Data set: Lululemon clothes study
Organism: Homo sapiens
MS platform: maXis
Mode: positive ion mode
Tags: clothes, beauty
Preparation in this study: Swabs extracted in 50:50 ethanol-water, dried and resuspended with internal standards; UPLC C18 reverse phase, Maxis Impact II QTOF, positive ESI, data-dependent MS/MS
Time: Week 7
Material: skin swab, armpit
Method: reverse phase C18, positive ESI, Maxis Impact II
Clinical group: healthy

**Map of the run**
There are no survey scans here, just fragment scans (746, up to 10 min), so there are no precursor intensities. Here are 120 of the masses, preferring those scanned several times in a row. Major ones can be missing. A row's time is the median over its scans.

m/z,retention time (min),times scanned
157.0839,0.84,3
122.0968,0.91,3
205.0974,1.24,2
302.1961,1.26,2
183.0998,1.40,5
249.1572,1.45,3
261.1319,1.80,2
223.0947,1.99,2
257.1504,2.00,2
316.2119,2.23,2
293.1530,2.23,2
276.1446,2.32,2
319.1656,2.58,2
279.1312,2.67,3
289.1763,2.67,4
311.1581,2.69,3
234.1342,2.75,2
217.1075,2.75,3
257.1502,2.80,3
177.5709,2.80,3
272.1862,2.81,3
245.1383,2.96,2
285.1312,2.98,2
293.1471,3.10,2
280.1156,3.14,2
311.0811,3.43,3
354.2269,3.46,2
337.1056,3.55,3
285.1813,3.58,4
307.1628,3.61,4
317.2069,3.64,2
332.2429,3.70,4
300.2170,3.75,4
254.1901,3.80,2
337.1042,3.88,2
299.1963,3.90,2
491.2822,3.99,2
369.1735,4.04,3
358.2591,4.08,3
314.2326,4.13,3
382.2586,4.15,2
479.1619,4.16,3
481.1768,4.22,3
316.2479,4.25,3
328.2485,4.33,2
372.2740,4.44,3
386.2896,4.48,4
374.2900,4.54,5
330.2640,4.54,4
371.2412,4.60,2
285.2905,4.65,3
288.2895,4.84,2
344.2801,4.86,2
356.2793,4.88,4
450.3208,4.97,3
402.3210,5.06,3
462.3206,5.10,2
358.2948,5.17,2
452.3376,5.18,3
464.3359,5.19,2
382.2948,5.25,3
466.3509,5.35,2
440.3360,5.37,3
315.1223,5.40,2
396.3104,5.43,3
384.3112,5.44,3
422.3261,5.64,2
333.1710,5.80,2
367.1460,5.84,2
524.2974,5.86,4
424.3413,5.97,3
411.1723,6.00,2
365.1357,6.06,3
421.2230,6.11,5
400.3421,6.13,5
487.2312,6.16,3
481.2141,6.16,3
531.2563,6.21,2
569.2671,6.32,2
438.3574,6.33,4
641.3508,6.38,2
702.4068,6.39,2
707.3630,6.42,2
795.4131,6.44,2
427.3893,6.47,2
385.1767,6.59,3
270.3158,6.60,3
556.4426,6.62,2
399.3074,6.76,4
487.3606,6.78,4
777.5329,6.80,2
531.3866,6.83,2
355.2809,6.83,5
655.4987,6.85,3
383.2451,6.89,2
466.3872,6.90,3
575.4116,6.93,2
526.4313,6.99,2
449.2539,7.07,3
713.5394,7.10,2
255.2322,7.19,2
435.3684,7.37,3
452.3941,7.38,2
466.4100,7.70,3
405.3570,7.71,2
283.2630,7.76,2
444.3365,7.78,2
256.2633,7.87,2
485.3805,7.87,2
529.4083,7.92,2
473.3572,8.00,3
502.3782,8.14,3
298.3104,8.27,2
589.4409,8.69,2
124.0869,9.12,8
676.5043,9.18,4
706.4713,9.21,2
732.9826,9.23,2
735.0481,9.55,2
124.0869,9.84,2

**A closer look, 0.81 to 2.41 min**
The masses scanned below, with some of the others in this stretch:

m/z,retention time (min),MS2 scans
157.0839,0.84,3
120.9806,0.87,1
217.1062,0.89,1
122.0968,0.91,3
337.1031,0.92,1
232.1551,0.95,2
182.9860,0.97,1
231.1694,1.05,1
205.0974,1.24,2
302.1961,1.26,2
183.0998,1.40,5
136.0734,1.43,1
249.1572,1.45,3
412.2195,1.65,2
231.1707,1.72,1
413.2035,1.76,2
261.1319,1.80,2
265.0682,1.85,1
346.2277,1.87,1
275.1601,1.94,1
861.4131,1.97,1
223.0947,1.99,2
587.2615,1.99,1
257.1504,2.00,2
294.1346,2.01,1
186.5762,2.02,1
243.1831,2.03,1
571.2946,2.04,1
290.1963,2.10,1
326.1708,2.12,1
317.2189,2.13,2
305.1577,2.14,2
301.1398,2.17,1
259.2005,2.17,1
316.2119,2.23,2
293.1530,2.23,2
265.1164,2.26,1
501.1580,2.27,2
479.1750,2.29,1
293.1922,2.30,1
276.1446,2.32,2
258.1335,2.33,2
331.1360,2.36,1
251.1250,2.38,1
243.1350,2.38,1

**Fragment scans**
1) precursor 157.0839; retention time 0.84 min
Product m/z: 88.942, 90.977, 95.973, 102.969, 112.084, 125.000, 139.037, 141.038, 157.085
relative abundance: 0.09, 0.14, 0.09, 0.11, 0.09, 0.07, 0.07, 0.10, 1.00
Best ion formula, uncertain: C6H14NaO3+. A better scan would help confirm this.

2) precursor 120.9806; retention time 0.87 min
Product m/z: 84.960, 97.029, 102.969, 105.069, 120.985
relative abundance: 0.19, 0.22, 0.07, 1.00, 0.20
Reads as inorganic or metal-containing ion. A better scan would help confirm this.

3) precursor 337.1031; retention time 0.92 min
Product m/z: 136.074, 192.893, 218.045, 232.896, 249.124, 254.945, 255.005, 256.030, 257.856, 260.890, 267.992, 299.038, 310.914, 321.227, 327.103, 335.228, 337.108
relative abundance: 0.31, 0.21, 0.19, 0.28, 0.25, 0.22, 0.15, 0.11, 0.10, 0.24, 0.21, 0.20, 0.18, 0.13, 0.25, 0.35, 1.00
Best ion formula, uncertain: C18H18NaO5+. This ion alone may not settle the call. Much of the strong signal is not assigned to this ion.

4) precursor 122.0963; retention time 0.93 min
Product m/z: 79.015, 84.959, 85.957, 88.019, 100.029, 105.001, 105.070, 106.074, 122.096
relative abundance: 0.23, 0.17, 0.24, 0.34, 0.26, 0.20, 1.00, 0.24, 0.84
The ion is C8H12N+.

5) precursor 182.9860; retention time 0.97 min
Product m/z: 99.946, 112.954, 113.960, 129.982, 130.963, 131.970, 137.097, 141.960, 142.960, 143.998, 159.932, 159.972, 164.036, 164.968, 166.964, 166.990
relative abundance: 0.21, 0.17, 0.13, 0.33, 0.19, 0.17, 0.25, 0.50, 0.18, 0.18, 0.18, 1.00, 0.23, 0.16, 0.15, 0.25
Reads as inorganic or metal-containing ion. A better scan would help confirm this.

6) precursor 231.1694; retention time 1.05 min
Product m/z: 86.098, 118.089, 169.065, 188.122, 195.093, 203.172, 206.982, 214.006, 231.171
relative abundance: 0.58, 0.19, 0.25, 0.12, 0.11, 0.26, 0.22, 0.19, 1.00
The ion is C11H23N2O3+. A better scan would help confirm this.

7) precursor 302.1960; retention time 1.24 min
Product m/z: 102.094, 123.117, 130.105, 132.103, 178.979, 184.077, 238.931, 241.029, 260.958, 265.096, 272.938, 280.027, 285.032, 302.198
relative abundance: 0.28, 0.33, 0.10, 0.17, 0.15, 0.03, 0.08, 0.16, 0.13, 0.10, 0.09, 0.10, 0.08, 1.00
The ion is C15H28NO5+. A better scan would help confirm this.

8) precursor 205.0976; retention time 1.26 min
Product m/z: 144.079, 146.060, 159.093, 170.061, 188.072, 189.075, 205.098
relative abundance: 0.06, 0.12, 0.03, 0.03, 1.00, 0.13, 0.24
Likely Tryptophan, NC(Cc1c[nH]c2ccccc12)C(=O)O (C11H12N2O2, [M+H]+).
Candidates for C11H12N2O2 [M+H]+, with the chance of each: Tryptophan, NC(Cc1c[nH]c2ccccc12)C(=O)O, p=0.84; none of these, p=0.16
Annotated peaks: m/z 144.079 C10H10N+; m/z 146.060 C9H8NO+; m/z 188.072 C11H10NO2+; m/z 205.098 precursor

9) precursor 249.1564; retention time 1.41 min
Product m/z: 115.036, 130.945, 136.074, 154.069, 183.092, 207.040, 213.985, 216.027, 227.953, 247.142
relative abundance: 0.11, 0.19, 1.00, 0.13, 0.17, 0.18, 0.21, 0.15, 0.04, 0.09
The ion is C12H22N2NaO2+. A better scan would help confirm this. Much of the strong signal is not assigned to this ion.

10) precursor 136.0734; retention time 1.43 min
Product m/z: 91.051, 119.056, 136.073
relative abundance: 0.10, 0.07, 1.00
Best ion formula, uncertain: C6H11NNaO+. A better scan would help confirm this.

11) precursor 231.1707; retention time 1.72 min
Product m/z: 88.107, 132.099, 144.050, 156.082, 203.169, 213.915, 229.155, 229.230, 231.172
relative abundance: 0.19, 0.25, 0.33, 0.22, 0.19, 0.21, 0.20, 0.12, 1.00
Best ion formula, uncertain: C11H23N2O3+. A better scan would help confirm this.

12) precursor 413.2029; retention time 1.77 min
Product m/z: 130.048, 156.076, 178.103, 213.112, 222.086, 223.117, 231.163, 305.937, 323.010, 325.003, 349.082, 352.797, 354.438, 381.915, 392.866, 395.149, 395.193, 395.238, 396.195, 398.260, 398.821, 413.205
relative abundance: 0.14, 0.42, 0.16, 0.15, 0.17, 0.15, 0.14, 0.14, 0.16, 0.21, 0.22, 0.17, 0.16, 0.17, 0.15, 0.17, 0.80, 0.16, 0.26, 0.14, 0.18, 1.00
Losses from the precursor: H2O to 395.193.

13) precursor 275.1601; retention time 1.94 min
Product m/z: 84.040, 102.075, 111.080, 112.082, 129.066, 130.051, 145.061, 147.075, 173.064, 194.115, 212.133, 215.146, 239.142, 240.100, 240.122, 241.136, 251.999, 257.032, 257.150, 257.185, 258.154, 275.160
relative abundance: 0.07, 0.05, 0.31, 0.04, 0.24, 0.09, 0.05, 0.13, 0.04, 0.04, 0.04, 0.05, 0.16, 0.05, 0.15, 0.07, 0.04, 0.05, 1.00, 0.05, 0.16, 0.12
Tentatively N(2)-(3-hydroxy-3-methylhexanoyl)-glutamine, CCCC(C)(O)CC(=O)NC(CCC(N)=O)C(=O)O (C12H22N2O5, [M+H]+). Likely class: Carboxylic acids and derivatives.
Candidates for C12H22N2O5 [M+H]+, with the chance of each: N(2)-(3-hydroxy-3-methylhexanoyl)-glutamine, CCCC(C)(O)CC(=O)NC(CCC(N)=O)C(=O)O, p=0.57; none of these, p=0.43
Annotated peaks: m/z 111.080 C7H11O+; m/z 129.066 C5H9N2O2+; m/z 130.051 C5H8NO3+; m/z 145.061 C5H9N2O3+; m/z 147.075 C5H11N2O3+; m/z 240.122 C12H18NO4+; m/z 257.150 C12H21N2O4+; m/z 275.160 precursor

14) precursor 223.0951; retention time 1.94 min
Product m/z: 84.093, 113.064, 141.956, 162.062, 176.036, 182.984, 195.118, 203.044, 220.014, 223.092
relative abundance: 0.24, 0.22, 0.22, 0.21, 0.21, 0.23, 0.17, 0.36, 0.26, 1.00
Best ion formula, uncertain: C10H16NaO4+. A better scan would help confirm this. Much of the strong signal is not assigned to this ion.

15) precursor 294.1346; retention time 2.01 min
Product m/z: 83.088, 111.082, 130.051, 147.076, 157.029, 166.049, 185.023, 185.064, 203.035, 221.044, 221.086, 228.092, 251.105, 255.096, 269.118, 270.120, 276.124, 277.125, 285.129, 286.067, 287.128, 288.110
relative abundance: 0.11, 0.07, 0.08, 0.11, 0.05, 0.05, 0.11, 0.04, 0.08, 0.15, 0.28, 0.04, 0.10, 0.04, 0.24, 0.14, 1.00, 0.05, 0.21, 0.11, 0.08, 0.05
Best ion formula, uncertain: C15H20NO5+. A better scan would help confirm this.
Annotated peaks: m/z 111.082 C7H11O+; m/z 130.051 C5H8NO3+; m/z 166.049 C8H8NO3+; m/z 221.044 C11H9O5+; m/z 276.124 C15H18NO4+

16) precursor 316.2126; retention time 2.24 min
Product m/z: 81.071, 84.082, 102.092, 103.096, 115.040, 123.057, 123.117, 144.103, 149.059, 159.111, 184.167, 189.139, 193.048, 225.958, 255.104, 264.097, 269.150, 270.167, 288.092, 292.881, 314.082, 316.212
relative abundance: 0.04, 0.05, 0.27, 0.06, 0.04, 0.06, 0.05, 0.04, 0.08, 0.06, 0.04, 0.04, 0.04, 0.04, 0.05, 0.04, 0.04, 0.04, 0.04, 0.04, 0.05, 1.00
The ion is C16H30NO5+. A better scan would help confirm this.

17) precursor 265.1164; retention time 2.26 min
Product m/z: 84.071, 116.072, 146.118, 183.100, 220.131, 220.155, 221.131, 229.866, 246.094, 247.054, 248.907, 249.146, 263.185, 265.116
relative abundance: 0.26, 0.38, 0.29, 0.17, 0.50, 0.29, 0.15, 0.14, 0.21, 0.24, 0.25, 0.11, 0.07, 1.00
Best ion formula, uncertain: C13H17N2O4+. A better scan would help confirm this.

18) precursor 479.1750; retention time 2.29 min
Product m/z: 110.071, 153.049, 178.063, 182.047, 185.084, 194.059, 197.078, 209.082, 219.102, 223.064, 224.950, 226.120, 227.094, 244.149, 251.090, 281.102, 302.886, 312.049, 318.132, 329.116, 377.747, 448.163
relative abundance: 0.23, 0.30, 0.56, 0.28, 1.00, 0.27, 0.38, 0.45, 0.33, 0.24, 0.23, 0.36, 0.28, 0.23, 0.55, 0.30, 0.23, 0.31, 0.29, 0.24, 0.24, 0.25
Best ion formula, uncertain: C20H31O13+. Much of the strong signal is not assigned to this ion.

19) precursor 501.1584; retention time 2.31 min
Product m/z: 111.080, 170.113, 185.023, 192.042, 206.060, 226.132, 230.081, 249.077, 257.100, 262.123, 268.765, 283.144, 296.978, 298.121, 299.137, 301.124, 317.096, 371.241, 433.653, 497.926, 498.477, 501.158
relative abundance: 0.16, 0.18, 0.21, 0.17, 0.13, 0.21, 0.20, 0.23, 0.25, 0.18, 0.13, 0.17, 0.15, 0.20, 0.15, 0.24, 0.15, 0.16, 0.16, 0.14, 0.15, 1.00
[M+Na]+ of C20H30O13; a weak lead is Kelampayoside A, COc1cc(OC2OC(COC3OCC(O)(CO)C3O)C(O)C(O)C2O)cc(OC)c1OC or something close to it. This ion alone may not settle the call.
Annotated peaks: m/z 111.080 C7H11O+; m/z 249.077 C13H13O5+; m/z 299.137 C11H23O9+; m/z 301.124 C12H22NaO7+; m/z 317.096 C15H18NaO6+; m/z 501.158 precursor

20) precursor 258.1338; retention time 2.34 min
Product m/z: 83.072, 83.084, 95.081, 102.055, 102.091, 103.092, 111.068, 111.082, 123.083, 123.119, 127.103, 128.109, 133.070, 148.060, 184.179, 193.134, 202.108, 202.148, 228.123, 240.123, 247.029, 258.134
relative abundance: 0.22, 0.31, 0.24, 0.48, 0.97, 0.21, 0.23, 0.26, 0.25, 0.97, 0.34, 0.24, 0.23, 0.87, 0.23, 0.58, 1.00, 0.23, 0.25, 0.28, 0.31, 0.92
Best ion formula, uncertain: C12H20NO5+.
Candidates for C12H19NO5 [M+H]+, with the chance of each: 2-[[(E)-hept-5-enoyl]amino]pentanedioic acid, CC=CCCCC(=O)NC(CCC(=O)O)C(=O)O, p=0.19; 2-(hept-6-enoylamino)pentanedioic acid, C=CCCCCC(=O)NC(CCC(=O)O)C(=O)O, p=0.14; 2-[[(E)-hept-2-enoyl]amino]pentanedioic acid, CCCCC=CC(=O)NC(CCC(=O)O)C(=O)O, p=0.09; none of these, p=0.58
Annotated peaks: m/z 83.084 C6H11+; m/z 102.055 C4H8NO2+; m/z 102.091 C5H12NO+; m/z 111.082 C7H11O+; m/z 123.119 C9H15+; m/z 128.109 C7H14NO+; m/z 148.060 C5H10NO4+; m/z 202.108 C9H16NO4+; m/z 228.123 C11H18NO4+; m/z 240.123 C12H18NO4+; m/z 258.134 precursor

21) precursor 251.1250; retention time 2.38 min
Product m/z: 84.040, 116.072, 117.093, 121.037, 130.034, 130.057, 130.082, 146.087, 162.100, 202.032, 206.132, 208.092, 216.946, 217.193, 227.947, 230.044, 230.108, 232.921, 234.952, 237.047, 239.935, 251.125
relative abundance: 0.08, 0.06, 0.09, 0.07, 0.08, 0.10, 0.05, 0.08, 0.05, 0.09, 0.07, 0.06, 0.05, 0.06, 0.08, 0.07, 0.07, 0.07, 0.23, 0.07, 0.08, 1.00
Best ion formula, uncertain: C12H20NaO4+. A better scan would help confirm this.

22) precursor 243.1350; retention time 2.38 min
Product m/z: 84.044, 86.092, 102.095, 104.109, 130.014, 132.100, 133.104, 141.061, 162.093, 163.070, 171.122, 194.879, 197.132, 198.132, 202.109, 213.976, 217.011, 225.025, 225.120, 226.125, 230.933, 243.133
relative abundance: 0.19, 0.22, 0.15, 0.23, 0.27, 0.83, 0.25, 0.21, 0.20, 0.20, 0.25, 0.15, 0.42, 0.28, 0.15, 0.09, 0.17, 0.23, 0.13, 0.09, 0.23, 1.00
Best ion formula, uncertain: C11H19N2O4+.

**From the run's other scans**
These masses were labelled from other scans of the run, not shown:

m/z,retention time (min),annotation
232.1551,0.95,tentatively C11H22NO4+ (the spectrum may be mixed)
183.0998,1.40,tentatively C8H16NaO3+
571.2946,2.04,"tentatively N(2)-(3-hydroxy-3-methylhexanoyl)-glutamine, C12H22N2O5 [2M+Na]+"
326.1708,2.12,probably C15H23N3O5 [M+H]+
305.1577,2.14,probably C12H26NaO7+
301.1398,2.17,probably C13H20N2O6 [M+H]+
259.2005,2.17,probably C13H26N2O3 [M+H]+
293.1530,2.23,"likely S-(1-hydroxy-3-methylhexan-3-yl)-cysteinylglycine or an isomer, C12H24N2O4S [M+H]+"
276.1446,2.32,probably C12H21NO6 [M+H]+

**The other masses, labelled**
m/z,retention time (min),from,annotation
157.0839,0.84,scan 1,tentatively C6H14NaO3+
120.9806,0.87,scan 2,probably an inorganic or metal-containing ion
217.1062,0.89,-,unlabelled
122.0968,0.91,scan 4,probably C8H12N+
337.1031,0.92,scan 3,tentatively C18H18NaO5+ (the spectrum may be mixed)
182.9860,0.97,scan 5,probably an inorganic or metal-containing ion
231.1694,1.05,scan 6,probably C11H23N2O3+
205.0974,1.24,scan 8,"likely Tryptophan, C11H12N2O2 [M+H]+"
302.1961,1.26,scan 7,probably C15H28NO5+
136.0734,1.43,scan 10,tentatively C6H11NNaO+
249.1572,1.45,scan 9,probably C12H22N2NaO2+ (the spectrum may be mixed)
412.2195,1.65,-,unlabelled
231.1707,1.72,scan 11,tentatively C11H23N2O3+
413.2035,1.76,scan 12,unlabelled
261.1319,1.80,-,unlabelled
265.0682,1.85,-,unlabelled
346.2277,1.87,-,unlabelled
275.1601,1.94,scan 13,"tentatively N(2)-(3-hydroxy-3-methylhexanoyl)-glutamine, C12H22N2O5 [M+H]+"
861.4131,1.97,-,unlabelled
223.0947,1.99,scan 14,tentatively C10H16NaO4+ (the spectrum may be mixed)
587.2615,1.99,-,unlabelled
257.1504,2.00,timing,probably [M+H-H2O]+ of the molecule that gives 275.1601 (tentatively N(2)-(3-hydroxy-3-methylhexanoyl)-glutamine)
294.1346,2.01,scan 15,tentatively C15H20NO5+
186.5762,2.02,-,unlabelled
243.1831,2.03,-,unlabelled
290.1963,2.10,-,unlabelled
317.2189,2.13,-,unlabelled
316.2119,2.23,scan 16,probably C16H30NO5+
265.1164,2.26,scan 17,tentatively C13H17N2O4+
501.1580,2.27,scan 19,"tentatively Kelampayoside A or an isomer, C20H30O13 [M+Na]+"
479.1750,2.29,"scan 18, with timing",probably [M+H]+ of the molecule that gives 501.1580 (tentatively Kelampayoside A or an isomer)
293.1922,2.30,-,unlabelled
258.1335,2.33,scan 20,tentatively C12H20NO5+
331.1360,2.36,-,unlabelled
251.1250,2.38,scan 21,tentatively C12H20NaO4+
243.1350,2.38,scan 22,tentatively C11H19N2O4+

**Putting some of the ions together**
- At 1.94 min, 2 masses probably come from one molecule, tentatively N(2)-(3-hydroxy-3-methylhexanoyl)-glutamine (C12H22N2O5): 275.1601 [M+H]+ and 257.1504 [M+H-H2O]+.
- At 2.27 min, 2 masses probably come from one molecule, tentatively Kelampayoside A or an isomer (C20H30O13): 501.1580 [M+Na]+ and 479.1750 [M+H]+.